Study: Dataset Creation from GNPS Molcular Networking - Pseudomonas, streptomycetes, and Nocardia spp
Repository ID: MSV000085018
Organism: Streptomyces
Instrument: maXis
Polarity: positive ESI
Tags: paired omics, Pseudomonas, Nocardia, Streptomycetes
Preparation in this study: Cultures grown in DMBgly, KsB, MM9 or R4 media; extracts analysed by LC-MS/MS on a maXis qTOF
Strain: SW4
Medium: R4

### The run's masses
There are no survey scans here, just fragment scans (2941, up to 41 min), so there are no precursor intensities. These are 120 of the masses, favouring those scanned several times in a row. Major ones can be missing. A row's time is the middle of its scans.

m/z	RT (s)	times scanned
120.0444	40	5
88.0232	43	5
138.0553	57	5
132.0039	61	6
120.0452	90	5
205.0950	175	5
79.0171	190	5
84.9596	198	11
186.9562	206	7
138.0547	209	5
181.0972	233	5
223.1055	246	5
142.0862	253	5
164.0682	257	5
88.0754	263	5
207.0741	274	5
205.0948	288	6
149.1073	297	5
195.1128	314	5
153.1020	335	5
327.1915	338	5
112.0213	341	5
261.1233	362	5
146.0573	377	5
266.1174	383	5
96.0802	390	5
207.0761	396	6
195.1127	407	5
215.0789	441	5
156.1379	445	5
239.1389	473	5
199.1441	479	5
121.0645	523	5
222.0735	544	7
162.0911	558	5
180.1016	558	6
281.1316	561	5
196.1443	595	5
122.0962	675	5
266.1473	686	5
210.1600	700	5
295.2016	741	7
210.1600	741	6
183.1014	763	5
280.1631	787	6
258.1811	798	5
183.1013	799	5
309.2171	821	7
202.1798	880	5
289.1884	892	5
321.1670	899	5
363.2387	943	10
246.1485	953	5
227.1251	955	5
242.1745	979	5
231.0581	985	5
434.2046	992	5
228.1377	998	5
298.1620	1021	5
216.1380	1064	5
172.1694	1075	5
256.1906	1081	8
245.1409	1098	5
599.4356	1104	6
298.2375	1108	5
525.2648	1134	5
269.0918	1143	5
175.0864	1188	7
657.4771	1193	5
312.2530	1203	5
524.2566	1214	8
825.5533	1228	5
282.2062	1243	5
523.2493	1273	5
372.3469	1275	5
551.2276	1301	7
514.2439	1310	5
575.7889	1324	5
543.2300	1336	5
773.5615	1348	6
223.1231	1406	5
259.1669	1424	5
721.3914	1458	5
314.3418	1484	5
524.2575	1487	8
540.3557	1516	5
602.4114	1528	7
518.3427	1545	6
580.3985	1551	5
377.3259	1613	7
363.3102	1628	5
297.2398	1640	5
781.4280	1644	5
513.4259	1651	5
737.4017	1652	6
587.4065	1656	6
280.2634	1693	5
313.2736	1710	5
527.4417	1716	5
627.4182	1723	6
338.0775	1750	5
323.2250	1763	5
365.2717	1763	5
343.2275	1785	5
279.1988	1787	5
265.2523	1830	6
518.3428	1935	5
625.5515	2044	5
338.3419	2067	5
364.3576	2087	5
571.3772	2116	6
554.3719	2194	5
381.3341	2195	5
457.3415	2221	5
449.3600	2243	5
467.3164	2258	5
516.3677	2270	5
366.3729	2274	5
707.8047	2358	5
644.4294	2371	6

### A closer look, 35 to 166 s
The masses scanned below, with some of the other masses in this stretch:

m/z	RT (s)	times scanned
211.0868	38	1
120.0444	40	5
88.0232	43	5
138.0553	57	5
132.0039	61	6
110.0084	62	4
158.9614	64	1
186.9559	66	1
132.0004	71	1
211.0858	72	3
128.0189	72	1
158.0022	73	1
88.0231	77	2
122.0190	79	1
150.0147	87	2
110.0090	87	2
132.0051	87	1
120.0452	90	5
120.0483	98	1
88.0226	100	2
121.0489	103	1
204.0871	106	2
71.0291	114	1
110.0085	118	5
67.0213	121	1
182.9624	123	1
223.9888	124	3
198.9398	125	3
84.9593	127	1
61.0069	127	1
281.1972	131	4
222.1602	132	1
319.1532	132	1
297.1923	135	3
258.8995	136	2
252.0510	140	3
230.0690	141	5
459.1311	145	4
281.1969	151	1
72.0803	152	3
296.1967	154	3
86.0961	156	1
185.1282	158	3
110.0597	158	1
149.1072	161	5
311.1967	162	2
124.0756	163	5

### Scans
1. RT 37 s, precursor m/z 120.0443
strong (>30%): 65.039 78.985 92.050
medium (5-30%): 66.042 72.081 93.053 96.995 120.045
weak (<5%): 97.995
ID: Ion formula C7H6NO+; adduct and structure open.
Peaks:
- 65.039 C5H5+ (loss of C2HNO)
- 92.050 C6H6N+ (loss of CO)
- 120.045 C7H6NO+ precursor

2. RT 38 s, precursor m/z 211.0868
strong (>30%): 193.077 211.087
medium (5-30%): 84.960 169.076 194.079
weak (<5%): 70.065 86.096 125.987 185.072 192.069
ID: Probably not a sample metabolite as such: calcium adduct ion, CaC7H18NO2Na+.

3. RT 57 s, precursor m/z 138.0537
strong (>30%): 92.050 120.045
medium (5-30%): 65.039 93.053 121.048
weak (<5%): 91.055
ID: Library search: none. No confident formula. Neutral losses: H2O to 120.045, CH2O2 to 92.050. Fragments with one fitting formula: 92.050 C6H6N+, 65.039 C5H5+.

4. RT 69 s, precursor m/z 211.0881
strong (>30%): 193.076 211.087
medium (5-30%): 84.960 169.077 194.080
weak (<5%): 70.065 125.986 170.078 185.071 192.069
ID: C13H11N2O+; most likely C13H10N2O as [M+H]+. No structure assigned.
Peaks:
- 169.077 C11H9N2+ (loss of C2H2O)
- 185.071 C11H9N2O+ (loss of C2H2)
- 193.076 C13H9N2+ (loss of H2O)
- 211.087 C13H11N2O+ precursor

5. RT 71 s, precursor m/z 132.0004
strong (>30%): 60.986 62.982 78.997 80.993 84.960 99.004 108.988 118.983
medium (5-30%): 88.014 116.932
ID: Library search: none. No confident formula.

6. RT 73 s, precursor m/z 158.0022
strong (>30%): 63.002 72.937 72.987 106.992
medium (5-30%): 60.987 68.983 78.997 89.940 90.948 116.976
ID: Likely inorganic or metal-containing ion.

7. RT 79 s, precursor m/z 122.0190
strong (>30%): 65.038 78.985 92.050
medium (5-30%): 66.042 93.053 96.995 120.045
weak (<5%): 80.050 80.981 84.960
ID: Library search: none. No confident formula.

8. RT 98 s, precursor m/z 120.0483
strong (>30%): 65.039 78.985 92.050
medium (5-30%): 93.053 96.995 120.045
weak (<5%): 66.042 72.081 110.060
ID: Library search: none. No confident formula.

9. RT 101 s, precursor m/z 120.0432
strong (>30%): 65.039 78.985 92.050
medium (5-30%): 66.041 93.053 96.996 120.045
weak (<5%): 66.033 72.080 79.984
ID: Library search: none. No confident formula. Neutral losses: CO to 92.050. Fragments with one fitting formula: 92.050 C6H6N+, 65.039 C5H5+.

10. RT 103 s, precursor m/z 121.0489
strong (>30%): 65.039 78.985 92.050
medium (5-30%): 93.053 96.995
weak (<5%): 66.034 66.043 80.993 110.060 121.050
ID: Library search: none. No confident formula.

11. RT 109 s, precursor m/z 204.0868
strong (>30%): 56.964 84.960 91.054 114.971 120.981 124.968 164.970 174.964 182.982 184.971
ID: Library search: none. No confident formula.

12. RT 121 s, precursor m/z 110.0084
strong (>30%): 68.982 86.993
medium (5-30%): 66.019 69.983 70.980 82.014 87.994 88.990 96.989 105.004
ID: Probably not a sample metabolite as such: magnesium adduct ion, MgC3H4NO2+.

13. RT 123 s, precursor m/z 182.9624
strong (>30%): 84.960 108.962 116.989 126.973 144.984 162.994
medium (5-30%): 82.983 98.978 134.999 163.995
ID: Likely inorganic or metal-containing ion.

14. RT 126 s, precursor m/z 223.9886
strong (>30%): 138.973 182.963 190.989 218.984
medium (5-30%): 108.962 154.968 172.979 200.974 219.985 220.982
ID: Likely inorganic or metal-containing ion.

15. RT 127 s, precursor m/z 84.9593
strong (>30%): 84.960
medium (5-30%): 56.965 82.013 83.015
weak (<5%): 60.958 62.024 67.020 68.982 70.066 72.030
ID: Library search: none. No confident formula. Neutral losses: CO to 56.965.

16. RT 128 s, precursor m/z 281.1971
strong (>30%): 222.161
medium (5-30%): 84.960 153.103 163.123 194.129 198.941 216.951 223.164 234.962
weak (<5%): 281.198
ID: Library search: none. Formula candidates: C14H25N4O2+ 0.11. Fragments with one fitting formula: 163.123 C10H15N2+, 153.103 C8H13N2O+.

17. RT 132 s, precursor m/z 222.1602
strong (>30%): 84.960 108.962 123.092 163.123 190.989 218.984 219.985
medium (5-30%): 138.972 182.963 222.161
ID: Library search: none. No confident formula. Fragments with one fitting formula: 163.123 C10H15N2+, 123.092 C7H11N2+.

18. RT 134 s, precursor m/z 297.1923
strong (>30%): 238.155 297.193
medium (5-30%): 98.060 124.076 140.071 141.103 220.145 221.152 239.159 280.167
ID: Formula only (level 4): C14H24N4O3, [M+H]+.
Peaks:
- 98.060 C5H8NO+
- 124.076 C7H10NO+
- 140.071 C7H10NO2+
- 141.103 C7H13N2O+
- 220.145 C12H18N3O+ (loss of C2H7NO2)
- 221.152 C12H19N3O+•
- 238.155 C12H20N3O2+ (loss of C2H5NO)
- 280.167 C14H22N3O3+ (loss of NH3)
- 297.193 C14H25N4O3+ precursor

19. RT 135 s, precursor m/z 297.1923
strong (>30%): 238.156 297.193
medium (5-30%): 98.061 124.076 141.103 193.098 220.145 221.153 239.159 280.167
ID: C14H25N4O3+ fits the precursor's mass; [M+H]+ of C14H24N4O3. Structure not assigned.
Peaks:
- 98.061 C5H8NO+
- 124.076 C7H10NO+
- 141.103 C7H13N2O+
- 193.098 C10H13N2O2+
- 220.145 C12H18N3O+ (loss of C2H7NO2)
- 221.153 C12H19N3O+•
- 238.156 C12H20N3O2+ (loss of C2H5NO)
- 280.167 C14H22N3O3+ (loss of NH3)
- 297.193 C14H25N4O3+ precursor

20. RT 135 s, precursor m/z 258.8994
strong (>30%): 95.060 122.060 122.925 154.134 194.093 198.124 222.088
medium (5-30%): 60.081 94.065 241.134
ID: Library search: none. No confident formula.

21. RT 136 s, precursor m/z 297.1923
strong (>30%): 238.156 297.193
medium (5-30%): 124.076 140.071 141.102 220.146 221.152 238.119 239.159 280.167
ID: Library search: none. Formula candidates: C14H25N4O3+ 0.90. Top candidate: [M+H]+ of C14H24N4O3. Under C14H25N4O3+: fragment formulas: 280.167 C14H22N3O3+, 238.156 C12H20N3O2+, 238.119 C11H16N3O3+, 220.146 C12H18N3O+, 141.102 C7H13N2O+, 140.071 C7H10NO2+, 124.076 C7H10NO+. Neutral losses: NH3 to 280.167.

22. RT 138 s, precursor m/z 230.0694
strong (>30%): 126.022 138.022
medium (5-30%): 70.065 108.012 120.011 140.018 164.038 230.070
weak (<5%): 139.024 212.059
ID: Level 2: TES | C6H15NO6S | [M+H]+ | O=S(=O)(O)CCNC(CO)(CO)CO.
Peaks:
- 108.012 C2H6NO2S+
- 120.011 C3H6NO2S+
- 126.022 C2H8NO3S+
- 138.022 C3H8NO3S+ (loss of C3H8O3)
- 164.038 C5H10NO3S+
- 212.059 C6H14NO5S+ (loss of H2O)
- 230.070 C6H16NO6S+ precursor

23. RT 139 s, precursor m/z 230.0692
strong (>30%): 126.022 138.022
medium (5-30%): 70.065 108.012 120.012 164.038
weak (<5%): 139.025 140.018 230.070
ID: Neutral formula C6H15NO6S ([M+H]+); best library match TES, SMILES OCC(CO)(CO)NCCS(=O)(=O)O.
Peaks:
- 108.012 C2H6NO2S+
- 120.012 C3H6NO2S+
- 126.022 C2H8NO3S+
- 138.022 C3H8NO3S+ (loss of C3H8O3)
- 164.038 C5H10NO3S+
- 230.070 C6H16NO6S+ precursor

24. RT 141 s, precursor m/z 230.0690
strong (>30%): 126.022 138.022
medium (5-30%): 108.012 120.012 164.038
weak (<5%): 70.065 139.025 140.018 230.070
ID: Level 2: TES | C6H15NO6S | [M+H]+ | O=S(=O)(O)CCNC(CO)(CO)CO.
Peaks:
- 108.012 C2H6NO2S+
- 120.012 C3H6NO2S+
- 126.022 C2H8NO3S+
- 138.022 C3H8NO3S+ (loss of C3H8O3)
- 164.038 C5H10NO3S+
- 230.070 C6H16NO6S+ precursor

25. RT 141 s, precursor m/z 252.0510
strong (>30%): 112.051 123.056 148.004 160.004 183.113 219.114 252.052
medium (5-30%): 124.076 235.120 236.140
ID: Appears at about the same time as scan 22, and the two masses fit one molecule, C6H15NO6S, as [M+H]+ there and [M+Na]+ here. So this ion is probably C6H15NNaO6S+.

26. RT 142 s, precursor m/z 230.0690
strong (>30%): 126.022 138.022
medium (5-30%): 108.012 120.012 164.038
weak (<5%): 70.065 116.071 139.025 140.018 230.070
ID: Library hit: TES; C6H15NO6S; [M+H]+; S(=O)(=O)(O)CCNC(CO)(CO)CO.
Peaks:
- 108.012 C2H6NO2S+
- 120.012 C3H6NO2S+
- 126.022 C2H8NO3S+
- 138.022 C3H8NO3S+ (loss of C3H8O3)
- 164.038 C5H10NO3S+
- 230.070 C6H16NO6S+ precursor

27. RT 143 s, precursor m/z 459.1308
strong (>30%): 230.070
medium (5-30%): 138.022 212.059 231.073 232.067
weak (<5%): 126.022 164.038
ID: Appears at about the same time as scan 22, and together they fit one molecule, C6H15NO6S, as [M+H]+ there and [2M+H]+ here. That would make the ion C12H31N2O12S2+.
Peaks:
- 126.022 C2H8NO3S+
- 138.022 C3H8NO3S+
- 212.059 C6H14NO5S+
- 230.070 C6H16NO6S+
- 232.067 C5H14NO9+

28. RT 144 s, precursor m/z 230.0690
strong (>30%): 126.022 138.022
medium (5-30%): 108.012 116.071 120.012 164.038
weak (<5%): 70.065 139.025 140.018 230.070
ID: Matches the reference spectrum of TES. Formula C6H15NO6S, ion [M+H]+, structure O=S(=O)(O)CCNC(CO)(CO)CO.
Peaks:
- 108.012 C2H6NO2S+
- 120.012 C3H6NO2S+
- 126.022 C2H8NO3S+
- 138.022 C3H8NO3S+ (loss of C3H8O3)
- 164.038 C5H10NO3S+
- 230.070 C6H16NO6S+ precursor

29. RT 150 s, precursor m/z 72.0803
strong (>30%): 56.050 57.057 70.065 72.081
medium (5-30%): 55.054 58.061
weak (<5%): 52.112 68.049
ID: Ion formula C4H10N+; adduct and structure open.

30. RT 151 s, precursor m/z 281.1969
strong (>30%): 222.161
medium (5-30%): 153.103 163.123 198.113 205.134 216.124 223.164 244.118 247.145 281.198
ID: Tentative composition C14H25N4O2+.
Peaks:
- 153.103 C8H13N2O+
- 163.123 C10H15N2+
- 205.134 C12H17N2O+ (loss of C2H8N2O)
- 222.161 C12H20N3O+ (loss of C2H5NO)
- 281.198 C14H25N4O2+ precursor

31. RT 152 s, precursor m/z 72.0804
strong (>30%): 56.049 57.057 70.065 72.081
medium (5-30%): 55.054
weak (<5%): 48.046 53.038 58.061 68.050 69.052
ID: Ion formula C4H10N+; adduct and structure open.
Peaks:
- 55.054 C4H7+ (loss of NH3)
- 56.049 C3H6N+ (loss of CH4)
- 72.081 C4H10N+ precursor

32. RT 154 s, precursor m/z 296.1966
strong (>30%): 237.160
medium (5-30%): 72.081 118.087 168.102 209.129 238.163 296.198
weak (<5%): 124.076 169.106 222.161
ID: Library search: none. Formula candidates: C15H26N3O3+ 0.59. Under C15H26N3O3+: fragment formulas: 237.160 C13H21N2O2+, 222.161 C12H20N3O+, 209.129 C11H17N2O2+, 168.102 C9H14NO2+, 118.087 C5H12NO2+, 72.081 C4H10N+.

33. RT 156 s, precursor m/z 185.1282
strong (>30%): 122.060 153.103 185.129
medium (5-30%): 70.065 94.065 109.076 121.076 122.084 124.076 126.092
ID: Ion formula C9H17N2O2+; adduct and structure open.
Peaks:
- 70.065 C4H8N+
- 94.065 C6H8N+ (loss of C3H9NO2)
- 109.076 C6H9N2+ (loss of C3H8O2)
- 121.076 C7H9N2+
- 122.060 C7H8NO+
- 122.084 C7H10N2+•
- 124.076 C7H10NO+ (loss of C2H7NO)
- 126.092 C7H12NO+ (loss of C2H5NO)
- 153.103 C8H13N2O+ (loss of CH4O)
- 185.129 C9H17N2O2+ precursor

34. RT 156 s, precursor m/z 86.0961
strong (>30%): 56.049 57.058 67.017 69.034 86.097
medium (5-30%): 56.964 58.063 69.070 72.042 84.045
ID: Tentative composition C5H12N+. The call may need more than this one scan.

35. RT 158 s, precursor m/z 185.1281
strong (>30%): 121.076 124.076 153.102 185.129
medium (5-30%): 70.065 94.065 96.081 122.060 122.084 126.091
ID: C9H17N2O2+; most likely C9H16N2O2 as [M+H]+. No structure assigned.
Peaks:
- 70.065 C4H8N+
- 94.065 C6H8N+ (loss of C3H9NO2)
- 96.081 C6H10N+ (loss of C3H7NO2)
- 121.076 C7H9N2+
- 122.060 C7H8NO+
- 122.084 C7H10N2+•
- 124.076 C7H10NO+ (loss of C2H7NO)
- 126.091 C7H12NO+ (loss of C2H5NO)
- 153.102 C8H13N2O+ (loss of CH4O)
- 185.129 C9H17N2O2+ precursor

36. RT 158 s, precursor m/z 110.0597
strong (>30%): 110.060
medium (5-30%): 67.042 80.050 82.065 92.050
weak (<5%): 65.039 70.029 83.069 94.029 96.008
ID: C6H8NO+; most likely C6H7NO as [M+H]+. No structure assigned.
Peaks:
- 65.039 C5H5+ (loss of CH3NO)
- 70.029 C3H4NO+ (loss of C3H4)
- 80.050 C5H6N+ (loss of CH2O)
- 82.065 C5H8N+ (loss of CO)
- 92.050 C6H6N+ (loss of H2O)
- 94.029 C5H4NO+ (loss of CH4)
- 110.060 C6H8NO+ precursor
Chance of each structure for C6H7NO [M+H]+:
- 3-Hydroxy-2-methylpyridine, Cc1ncccc1O (0.14)
- 6-Methyl-3-hydroxypyridine, Cc1ccc(O)cn1 (0.04)
- other (0.82)

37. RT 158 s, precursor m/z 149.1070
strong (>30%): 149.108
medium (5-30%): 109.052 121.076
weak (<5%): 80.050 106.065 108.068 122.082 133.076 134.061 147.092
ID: C9H13N2+; most likely C9H12N2 as [M+H]+. No structure assigned.
Peaks:
- 80.050 C5H6N+ (loss of C4H7N)
- 106.065 C7H8N+ (loss of C2H5N)
- 108.068 C6H8N2+•
- 121.076 C7H9N2+ (loss of C2H4)
- 133.076 C8H9N2+ (loss of CH4)
- 149.108 C9H13N2+ precursor

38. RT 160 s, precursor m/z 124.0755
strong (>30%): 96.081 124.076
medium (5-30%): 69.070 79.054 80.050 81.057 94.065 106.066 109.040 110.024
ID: Ion formula C7H10NO+; adduct and structure open.
Peaks:
- 69.070 C5H9+ (loss of C2HNO)
- 79.054 C6H7+ (loss of CH3NO)
- 80.050 C5H6N+ (loss of C2H4O)
- 94.065 C6H8N+ (loss of CH2O)
- 96.081 C6H10N+ (loss of CO)
- 106.066 C7H8N+ (loss of H2O)
- 124.076 C7H10NO+ precursor

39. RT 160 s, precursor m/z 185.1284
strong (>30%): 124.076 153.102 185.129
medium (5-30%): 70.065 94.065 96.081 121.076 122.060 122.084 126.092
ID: Ion formula C9H17N2O2+; adduct and structure open.
Peaks:
- 70.065 C4H8N+
- 94.065 C6H8N+ (loss of C3H9NO2)
- 96.081 C6H10N+ (loss of C3H7NO2)
- 121.076 C7H9N2+
- 122.060 C7H8NO+
- 122.084 C7H10N2+•
- 124.076 C7H10NO+ (loss of C2H7NO)
- 126.092 C7H12NO+ (loss of C2H5NO)
- 153.102 C8H13N2O+ (loss of CH4O)
- 185.129 C9H17N2O2+ precursor

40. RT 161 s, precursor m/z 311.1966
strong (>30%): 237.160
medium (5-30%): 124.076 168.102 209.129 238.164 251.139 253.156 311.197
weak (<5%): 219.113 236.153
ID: C16H27N2O4+; most likely C16H26N2O4 as [M+H]+. No structure assigned.
Peaks:
- 124.076 C7H10NO+
- 168.102 C9H14NO2+
- 209.129 C11H17N2O2+
- 237.160 C13H21N2O2+ (loss of C3H6O2)
- 251.139 C13H19N2O3+ (loss of C3H8O)
- 253.156 C13H21N2O3+ (loss of C3H6O)
- 311.197 C16H27N2O4+ precursor

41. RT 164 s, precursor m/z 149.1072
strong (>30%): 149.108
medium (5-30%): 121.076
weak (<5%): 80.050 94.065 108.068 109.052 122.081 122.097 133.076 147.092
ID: C9H13N2+; most likely C9H12N2 as [M+H]+. No structure assigned.
Peaks:
- 80.050 C5H6N+ (loss of C4H7N)
- 94.065 C6H8N+ (loss of C3H5N)
- 108.068 C6H8N2+•
- 121.076 C7H9N2+ (loss of C2H4)
- 122.097 C8H12N+ (loss of HCN)
- 133.076 C8H9N2+ (loss of CH4)
- 149.108 C9H13N2+ precursor

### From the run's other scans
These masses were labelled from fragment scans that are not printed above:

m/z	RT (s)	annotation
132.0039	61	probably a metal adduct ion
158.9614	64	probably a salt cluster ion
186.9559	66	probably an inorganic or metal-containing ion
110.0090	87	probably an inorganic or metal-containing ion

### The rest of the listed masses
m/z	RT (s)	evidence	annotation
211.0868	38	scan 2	probably a calcium adduct ion
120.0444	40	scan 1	C7H6NO+
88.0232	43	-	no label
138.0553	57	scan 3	no label
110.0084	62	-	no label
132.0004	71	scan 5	no label
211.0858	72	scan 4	probably C13H10N2O [M+H]+
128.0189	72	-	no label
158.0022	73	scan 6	probably an inorganic or metal-containing ion
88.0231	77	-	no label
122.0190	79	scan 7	no label
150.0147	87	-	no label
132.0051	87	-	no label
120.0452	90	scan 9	no label
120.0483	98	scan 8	no label
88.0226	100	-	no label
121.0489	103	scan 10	no label
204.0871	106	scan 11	no label
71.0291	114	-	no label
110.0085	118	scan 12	probably a magnesium adduct ion
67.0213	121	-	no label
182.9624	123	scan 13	probably an inorganic or metal-containing ion
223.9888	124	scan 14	probably an inorganic or metal-containing ion
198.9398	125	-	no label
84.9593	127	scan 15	no label
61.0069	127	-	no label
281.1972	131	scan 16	no label
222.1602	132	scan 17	no label
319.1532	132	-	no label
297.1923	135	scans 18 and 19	probably C14H24N4O3 [M+H]+
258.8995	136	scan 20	no label
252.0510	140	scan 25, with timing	probably [M+Na]+ of the molecule that gives 230.0690 (putatively TES), usually a lab contaminant
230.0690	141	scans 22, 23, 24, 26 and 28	putatively TES, C6H15NO6S [M+H]+, usually a lab contaminant
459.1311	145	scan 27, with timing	probably [2M+H]+ of the molecule that gives 230.0690 (putatively TES), usually a lab contaminant
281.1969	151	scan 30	tentatively C14H25N4O2+
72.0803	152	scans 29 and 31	probably C4H10N+
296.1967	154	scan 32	no label
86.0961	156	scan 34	tentatively C5H12N+
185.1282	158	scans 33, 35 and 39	probably C9H16N2O2 [M+H]+
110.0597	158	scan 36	probably C6H7NO [M+H]+
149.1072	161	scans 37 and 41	probably C9H12N2 [M+H]+
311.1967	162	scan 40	probably C16H26N2O4 [M+H]+
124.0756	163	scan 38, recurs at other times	C7H10NO+ (perhaps background, or a peak's tail)

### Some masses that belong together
- At 141 s, 3 masses probably come from one molecule, putatively TES (C6H15NO6S), usually a lab contaminant: 230.0690 [M+H]+, 252.0510 [M+Na]+ and 459.1311 [2M+H]+.